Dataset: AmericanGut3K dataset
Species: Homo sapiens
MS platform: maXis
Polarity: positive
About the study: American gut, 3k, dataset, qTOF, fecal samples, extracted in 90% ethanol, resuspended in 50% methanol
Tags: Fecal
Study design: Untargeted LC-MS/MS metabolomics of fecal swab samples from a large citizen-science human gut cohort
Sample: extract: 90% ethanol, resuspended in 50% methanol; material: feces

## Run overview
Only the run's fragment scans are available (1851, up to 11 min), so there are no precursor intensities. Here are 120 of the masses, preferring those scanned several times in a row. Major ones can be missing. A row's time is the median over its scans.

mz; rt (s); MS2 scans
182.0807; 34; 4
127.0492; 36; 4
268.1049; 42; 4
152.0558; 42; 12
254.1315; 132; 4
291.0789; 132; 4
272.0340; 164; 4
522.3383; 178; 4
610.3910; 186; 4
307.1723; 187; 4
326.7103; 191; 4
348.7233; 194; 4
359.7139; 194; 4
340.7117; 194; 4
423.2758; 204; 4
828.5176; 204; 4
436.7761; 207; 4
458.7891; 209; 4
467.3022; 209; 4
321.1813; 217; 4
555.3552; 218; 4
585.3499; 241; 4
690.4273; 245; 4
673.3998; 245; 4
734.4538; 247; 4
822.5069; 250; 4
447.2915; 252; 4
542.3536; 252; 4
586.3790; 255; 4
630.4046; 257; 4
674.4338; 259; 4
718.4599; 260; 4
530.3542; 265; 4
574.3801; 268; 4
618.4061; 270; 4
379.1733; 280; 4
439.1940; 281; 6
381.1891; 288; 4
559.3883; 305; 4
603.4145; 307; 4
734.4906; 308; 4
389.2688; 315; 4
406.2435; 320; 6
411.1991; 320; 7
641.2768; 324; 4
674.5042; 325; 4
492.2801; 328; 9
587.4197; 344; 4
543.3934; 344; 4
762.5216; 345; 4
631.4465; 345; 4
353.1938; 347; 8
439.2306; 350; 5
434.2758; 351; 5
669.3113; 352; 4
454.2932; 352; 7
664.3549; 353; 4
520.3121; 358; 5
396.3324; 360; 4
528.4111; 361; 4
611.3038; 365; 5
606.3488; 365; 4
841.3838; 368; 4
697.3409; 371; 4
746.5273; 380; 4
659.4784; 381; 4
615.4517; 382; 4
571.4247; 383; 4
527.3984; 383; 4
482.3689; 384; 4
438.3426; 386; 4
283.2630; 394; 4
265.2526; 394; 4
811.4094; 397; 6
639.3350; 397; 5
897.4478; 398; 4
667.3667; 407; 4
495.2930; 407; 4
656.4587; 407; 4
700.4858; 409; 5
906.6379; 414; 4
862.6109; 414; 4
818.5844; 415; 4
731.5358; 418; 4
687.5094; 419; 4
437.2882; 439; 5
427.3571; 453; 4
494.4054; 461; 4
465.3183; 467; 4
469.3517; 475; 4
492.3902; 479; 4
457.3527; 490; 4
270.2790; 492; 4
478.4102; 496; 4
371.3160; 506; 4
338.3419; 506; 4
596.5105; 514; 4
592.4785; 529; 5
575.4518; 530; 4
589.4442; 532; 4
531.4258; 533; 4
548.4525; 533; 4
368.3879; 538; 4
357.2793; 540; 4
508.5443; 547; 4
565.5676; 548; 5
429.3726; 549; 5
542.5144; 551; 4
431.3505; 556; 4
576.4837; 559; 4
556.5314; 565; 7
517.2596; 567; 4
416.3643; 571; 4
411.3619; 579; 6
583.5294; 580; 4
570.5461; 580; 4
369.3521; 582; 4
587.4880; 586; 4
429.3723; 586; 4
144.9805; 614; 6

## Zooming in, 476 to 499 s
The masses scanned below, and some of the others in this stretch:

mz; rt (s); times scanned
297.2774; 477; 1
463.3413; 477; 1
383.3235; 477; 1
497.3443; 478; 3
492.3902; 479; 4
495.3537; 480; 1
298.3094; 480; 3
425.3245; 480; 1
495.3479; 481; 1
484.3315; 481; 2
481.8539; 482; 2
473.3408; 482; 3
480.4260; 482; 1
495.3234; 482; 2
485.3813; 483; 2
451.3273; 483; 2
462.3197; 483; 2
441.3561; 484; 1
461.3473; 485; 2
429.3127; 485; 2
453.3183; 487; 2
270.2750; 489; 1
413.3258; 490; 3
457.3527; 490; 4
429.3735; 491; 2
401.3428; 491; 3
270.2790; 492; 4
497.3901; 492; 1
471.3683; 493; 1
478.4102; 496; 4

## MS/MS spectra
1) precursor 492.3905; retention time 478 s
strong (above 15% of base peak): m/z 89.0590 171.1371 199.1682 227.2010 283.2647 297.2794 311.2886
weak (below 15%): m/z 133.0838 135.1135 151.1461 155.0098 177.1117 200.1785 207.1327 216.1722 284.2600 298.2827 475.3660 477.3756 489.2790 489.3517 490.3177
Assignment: [M+NH4]+ of C26H50O7; a weak lead is 2-[2-[2-(2-octadecanoyloxyethoxy)ethoxy]ethoxy]acetic acid, CCCCCCCCCCCCCCCCCC(=O)OCCOCCOCCOCC(=O)O or something close to it. A better scan would help confirm this.
Annotated peaks:
  m/z 171.1371 C10H19O2+
  m/z 199.1682 C12H23O2+
  m/z 227.2010 C14H27O2+
  m/z 297.2794 C19H37O2+

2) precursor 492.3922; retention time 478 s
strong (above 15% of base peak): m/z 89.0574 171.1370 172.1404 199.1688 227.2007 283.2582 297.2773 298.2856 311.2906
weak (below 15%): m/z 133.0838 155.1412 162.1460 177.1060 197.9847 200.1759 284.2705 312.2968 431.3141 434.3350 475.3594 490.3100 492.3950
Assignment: Best ion formula, uncertain: C26H54NO7+. A better scan would help confirm this.
Structure candidates for C26H50O7 [M+NH4]+, most likely first:
  2-[2-[2-(2-octadecanoyloxyethoxy)ethoxy]ethoxy]acetic acid, CCCCCCCCCCCCCCCCCC(=O)OCCOCCOCCOCC(=O)O, p=48%
  not listed, p=52%
Annotated peaks:
  m/z 171.1370 C10H19O2+
  m/z 199.1688 C12H23O2+
  m/z 227.2007 C14H27O2+
  m/z 297.2773 C19H37O2+
  m/z 475.3594 C26H51O7+

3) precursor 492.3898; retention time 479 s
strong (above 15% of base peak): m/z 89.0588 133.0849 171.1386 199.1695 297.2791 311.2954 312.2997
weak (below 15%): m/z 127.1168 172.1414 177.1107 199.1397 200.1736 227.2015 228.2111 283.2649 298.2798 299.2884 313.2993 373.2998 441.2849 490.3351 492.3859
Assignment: [M+NH4]+ of C26H50O7; probably 2-[2-[2-(2-octadecanoyloxyethoxy)ethoxy]ethoxy]acetic acid, CCCCCCCCCCCCCCCCCC(=O)OCCOCCOCCOCC(=O)O or a near isomer. A better scan would help confirm this.
Annotated peaks:
  m/z 171.1386 C10H19O2+
  m/z 199.1695 C12H23O2+
  m/z 227.2015 C14H27O2+
  m/z 297.2791 C19H37O2+
  m/z 311.2954 C20H39O2+
  m/z 492.3859 precursor

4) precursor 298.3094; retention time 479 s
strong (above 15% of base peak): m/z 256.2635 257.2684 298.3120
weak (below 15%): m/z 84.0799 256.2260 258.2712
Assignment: Likely formula C19H39NO ([M+H]+, ion C19H40NO+). Class: Fatty Acyls. A better scan would help confirm this.
Structure candidates for C19H39NO [M+H]+, most likely first:
  Hexadecanoic acid propylamide, CCCCCCCCCCCCCCCC(=O)NCCC, p=20%
  N,N-dimethylheptadecanamide, CCCCCCCCCCCCCCCCC(=O)N(C)C, p=10%
  not listed, p=70%
Annotated peaks:
  m/z 84.0799 C5H10N+
  m/z 256.2635 C16H34NO+
  m/z 298.3120 precursor

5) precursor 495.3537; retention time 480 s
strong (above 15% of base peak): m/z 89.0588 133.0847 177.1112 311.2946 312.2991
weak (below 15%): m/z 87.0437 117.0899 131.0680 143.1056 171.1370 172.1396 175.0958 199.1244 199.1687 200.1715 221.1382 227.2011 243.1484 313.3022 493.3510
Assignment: Best ion formula, uncertain: C24H52N2O6P+. A better scan would help confirm this.
Annotated peaks:
  m/z 143.1056 C8H15O2+
  m/z 171.1370 C10H19O2+
  m/z 199.1687 C12H23O2+
  m/z 227.2011 C14H27O2+
  m/z 311.2946 C20H39O2+

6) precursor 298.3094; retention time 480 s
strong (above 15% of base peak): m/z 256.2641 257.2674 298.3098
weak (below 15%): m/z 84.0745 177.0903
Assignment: Likely formula C19H39NO ([M+H]+, ion C19H40NO+). Class: Fatty Acyls. A better scan would help confirm this.
Structure candidates for C19H39NO [M+H]+, most likely first:
  Hexadecanoic acid propylamide, CCCCCCCCCCCCCCCC(=O)NCCC, p=20%
  N,N-dimethylheptadecanamide, CCCCCCCCCCCCCCCCC(=O)N(C)C, p=10%
  not listed, p=70%
Annotated peaks:
  m/z 256.2641 C16H34NO+

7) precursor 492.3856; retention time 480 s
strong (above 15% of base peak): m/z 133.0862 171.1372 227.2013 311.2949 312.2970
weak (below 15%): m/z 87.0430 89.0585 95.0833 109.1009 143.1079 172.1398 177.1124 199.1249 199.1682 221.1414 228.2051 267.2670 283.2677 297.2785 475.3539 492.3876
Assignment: Best ion formula, uncertain: C26H54NO7+. A better scan would help confirm this.
Structure candidates for C26H50O7 [M+NH4]+, most likely first:
  2-[2-[2-(2-octadecanoyloxyethoxy)ethoxy]ethoxy]acetic acid, CCCCCCCCCCCCCCCCCC(=O)OCCOCCOCCOCC(=O)O, p=48%
  not listed, p=52%
Annotated peaks:
  m/z 109.1009 C8H13+
  m/z 171.1372 C10H19O2+
  m/z 199.1682 C12H23O2+
  m/z 227.2013 C14H27O2+
  m/z 297.2785 C19H37O2+
  m/z 311.2949 C20H39O2+
  m/z 492.3876 precursor

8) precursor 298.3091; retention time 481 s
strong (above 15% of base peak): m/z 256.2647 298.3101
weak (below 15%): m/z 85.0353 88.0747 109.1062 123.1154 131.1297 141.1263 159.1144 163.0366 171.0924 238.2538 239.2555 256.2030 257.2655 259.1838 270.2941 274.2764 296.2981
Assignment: Composition C19H40NO+; not identified further. A better scan would help confirm this.

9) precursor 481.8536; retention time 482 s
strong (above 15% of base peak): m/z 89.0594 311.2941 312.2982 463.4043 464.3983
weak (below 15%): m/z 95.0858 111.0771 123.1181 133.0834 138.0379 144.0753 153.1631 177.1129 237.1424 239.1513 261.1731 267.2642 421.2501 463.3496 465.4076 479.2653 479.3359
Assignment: By mass alone: 95.0858 C7H11+, 89.0594 C4H9O2+. Formula: undetermined. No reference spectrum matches.

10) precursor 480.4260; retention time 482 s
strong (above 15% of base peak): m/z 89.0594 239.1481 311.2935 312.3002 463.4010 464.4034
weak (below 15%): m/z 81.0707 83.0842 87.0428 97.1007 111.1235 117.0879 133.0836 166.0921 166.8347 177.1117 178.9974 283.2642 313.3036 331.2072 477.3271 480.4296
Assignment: Likely formula C26H54O6 ([M+NH4]+, ion C26H58NO6+).

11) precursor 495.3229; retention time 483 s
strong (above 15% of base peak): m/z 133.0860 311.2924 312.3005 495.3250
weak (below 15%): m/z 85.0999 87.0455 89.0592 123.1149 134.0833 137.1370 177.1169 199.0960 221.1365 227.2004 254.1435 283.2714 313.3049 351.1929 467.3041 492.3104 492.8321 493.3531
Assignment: By mass alone: 133.0860 C6H13O3+, 89.0592 C4H9O2+. Formula: undetermined. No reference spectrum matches.

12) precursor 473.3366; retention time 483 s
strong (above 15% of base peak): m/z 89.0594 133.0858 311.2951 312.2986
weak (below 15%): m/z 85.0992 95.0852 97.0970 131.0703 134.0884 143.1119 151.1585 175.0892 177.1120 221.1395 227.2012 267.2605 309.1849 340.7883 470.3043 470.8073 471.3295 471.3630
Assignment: Best ion formula, uncertain: C28H45N2O4+. A better scan would help confirm this.
Annotated peaks:
  m/z 131.0703 C6H11O3+
  m/z 227.2012 C14H27O2+
  m/z 311.2951 C20H39O2+

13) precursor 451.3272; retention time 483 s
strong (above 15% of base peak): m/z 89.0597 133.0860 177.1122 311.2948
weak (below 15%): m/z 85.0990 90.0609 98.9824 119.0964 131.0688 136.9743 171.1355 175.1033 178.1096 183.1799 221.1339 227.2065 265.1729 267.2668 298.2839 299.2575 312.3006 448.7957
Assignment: By mass alone: 133.0860 C6H13O3+, 89.0597 C4H9O2+. Ranked ion formulas (unconfirmed): C23H47O8+, score 0.44. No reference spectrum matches.

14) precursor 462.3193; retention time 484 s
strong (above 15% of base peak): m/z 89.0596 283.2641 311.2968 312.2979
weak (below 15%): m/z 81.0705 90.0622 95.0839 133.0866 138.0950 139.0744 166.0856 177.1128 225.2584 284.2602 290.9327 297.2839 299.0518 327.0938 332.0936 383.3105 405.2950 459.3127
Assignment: Best ion formula, uncertain: C27H44NO5+. A better scan would help confirm this.

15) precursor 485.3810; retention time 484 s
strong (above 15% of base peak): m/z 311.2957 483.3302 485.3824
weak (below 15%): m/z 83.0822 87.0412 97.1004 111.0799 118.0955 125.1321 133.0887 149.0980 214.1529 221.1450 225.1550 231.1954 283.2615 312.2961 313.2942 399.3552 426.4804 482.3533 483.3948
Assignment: Elutes with scan 10, and together they fit one molecule, C26H54O6, as [M+NH4]+ there and [M+Na]+ here. Without that clue: Best ion formula, uncertain: C28H53O6+. A better scan would help confirm this.

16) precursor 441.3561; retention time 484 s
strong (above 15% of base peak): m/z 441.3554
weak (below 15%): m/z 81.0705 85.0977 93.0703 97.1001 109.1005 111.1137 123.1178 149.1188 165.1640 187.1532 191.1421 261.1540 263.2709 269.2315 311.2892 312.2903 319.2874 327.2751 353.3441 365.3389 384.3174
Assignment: Best ion formula, uncertain: C26H49O5+. A better scan would help confirm this.

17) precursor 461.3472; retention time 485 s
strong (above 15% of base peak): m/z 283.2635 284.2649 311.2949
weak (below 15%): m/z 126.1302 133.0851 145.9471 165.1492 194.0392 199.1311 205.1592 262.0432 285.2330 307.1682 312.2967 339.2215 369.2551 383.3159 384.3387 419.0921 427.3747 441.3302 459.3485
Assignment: Best ion formula, uncertain: C25H49O7+. A better scan would help confirm this.
Annotated peaks:
  m/z 283.2635 C18H35O2+
  m/z 311.2949 C20H39O2+
  m/z 383.3159 C23H43O4+

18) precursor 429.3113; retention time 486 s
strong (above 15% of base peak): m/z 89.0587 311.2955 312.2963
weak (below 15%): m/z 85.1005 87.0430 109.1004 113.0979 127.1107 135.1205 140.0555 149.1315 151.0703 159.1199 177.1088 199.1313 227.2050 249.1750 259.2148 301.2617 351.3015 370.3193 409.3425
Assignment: By mass alone: 149.1315 C11H17+, 109.1004 C8H13+, 89.0587 C4H9O2+, 87.0430 C4H7O2+, 85.1005 C6H13+. Ranked ion formulas (unconfirmed): C26H41N2O3+, score 0.33. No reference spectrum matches.

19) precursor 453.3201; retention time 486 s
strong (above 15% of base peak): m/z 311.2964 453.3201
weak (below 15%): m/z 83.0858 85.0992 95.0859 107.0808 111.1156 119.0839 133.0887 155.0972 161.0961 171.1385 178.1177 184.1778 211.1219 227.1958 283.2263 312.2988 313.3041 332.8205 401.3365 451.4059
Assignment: Best ion formula, uncertain: C24H46NaO6+. A better scan would help confirm this.

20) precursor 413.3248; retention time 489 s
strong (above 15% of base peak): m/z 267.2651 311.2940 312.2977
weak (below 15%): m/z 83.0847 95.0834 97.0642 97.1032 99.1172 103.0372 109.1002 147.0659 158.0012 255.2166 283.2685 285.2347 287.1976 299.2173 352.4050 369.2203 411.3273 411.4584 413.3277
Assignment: Best ion formula, uncertain: C24H45O5+. A better scan would help confirm this.
Annotated peaks:
  m/z 83.0847 C6H11+
  m/z 97.0642 C6H9O+
  m/z 99.1172 C7H15+
  m/z 109.1002 C8H13+
  m/z 147.0659 C6H11O4+
  m/z 311.2940 C20H39O2+
  m/z 413.3277 precursor

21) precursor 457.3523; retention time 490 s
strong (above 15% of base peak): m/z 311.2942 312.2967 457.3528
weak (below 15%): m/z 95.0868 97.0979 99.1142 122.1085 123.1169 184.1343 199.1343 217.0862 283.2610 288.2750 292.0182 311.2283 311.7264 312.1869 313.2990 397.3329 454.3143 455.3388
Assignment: Best ion formula, uncertain: C26H49O6+.
Structure candidates for C26H48O6 [M+H]+, most likely first:
  6-(2-octadecanoyloxyethoxy)-6-oxohexanoic acid, CCCCCCCCCCCCCCCCCC(=O)OCCOC(=O)CCCCC(=O)O, p=46%
  not listed, p=54%
Annotated peaks:
  m/z 311.2942 C20H39O2+
  m/z 457.3528 precursor

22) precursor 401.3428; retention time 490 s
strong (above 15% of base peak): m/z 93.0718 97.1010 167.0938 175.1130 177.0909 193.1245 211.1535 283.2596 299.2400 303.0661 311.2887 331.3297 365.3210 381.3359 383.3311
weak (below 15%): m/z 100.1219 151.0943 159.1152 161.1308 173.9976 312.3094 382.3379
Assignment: Mass differences fit H2O to 383.3311, HF to 381.3359, 2 H2O to 365.3210. By mass alone: 97.1010 C7H13+. Formula: undetermined. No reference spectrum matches.

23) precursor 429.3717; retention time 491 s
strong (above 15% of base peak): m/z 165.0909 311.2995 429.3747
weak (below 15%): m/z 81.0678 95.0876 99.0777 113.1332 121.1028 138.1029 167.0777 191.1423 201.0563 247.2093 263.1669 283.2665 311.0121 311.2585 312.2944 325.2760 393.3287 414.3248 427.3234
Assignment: Best ion formula, uncertain: C29H49O2+.
Annotated peaks:
  m/z 113.1332 C8H17+
  m/z 165.0909 C10H13O2+
  m/z 191.1423 C13H19O+
  m/z 429.3747 precursor

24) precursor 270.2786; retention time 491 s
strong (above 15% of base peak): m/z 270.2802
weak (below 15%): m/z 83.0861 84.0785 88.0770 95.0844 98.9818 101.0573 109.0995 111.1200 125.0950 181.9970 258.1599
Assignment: Best ion formula, uncertain: C17H36NO+.

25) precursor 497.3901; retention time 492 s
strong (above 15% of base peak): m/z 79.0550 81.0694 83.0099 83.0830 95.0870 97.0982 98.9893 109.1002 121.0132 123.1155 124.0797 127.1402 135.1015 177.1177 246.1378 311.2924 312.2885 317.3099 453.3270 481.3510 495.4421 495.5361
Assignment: By mass alone: 135.1015 C6H15O3+, 109.1002 C8H13+, 81.0694 C6H9+, 79.0550 C6H7+. Formula: undetermined. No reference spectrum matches.

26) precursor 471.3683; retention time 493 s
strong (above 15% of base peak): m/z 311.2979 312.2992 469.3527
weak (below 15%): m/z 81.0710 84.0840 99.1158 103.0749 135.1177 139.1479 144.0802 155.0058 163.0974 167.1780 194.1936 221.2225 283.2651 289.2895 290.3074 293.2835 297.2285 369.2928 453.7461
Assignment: Best ion formula, uncertain: C27H51O6+.

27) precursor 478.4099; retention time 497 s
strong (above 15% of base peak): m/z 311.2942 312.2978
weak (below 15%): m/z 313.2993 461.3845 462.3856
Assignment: Composition C26H56NO6+; not identified further. Much of the strong signal is not assigned to this ion.

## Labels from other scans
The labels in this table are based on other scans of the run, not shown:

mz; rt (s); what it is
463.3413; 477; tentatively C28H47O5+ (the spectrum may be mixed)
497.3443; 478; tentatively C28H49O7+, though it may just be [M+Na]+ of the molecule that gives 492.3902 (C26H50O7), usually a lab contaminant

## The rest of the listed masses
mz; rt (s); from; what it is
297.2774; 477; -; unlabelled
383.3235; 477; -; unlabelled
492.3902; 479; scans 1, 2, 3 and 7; likely 2-[2-[2-(2-octadecanoyloxyethoxy)ethoxy]ethoxy]acetic acid or an isomer, C26H50O7 [M+NH4]+, usually a lab contaminant
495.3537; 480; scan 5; tentatively C24H52N2O6P+
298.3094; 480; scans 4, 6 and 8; probably C19H39NO [M+H]+
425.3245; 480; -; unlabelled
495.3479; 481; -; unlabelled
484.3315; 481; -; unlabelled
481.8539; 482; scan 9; unlabelled
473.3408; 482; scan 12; tentatively C28H45N2O4+
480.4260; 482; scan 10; probably C26H54O6 [M+NH4]+
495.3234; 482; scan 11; unlabelled
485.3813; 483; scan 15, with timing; tentatively C28H53O6+, though it may just be [M+Na]+ of the molecule that gives 480.4260 (C26H54O6)
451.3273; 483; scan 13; unlabelled
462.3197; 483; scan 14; tentatively C27H44NO5+
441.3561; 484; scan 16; tentatively C26H49O5+
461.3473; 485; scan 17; tentatively C25H49O7+
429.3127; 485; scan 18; unlabelled
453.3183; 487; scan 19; tentatively C24H46NaO6+
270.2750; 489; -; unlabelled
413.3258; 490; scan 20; tentatively C24H45O5+
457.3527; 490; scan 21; tentatively C26H49O6+
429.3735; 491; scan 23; tentatively C29H49O2+
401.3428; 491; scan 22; unlabelled
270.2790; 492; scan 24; tentatively C17H36NO+
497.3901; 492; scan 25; unlabelled
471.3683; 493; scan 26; tentatively C27H51O6+
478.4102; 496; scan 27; probably C26H56NO6+ (the spectrum may be mixed)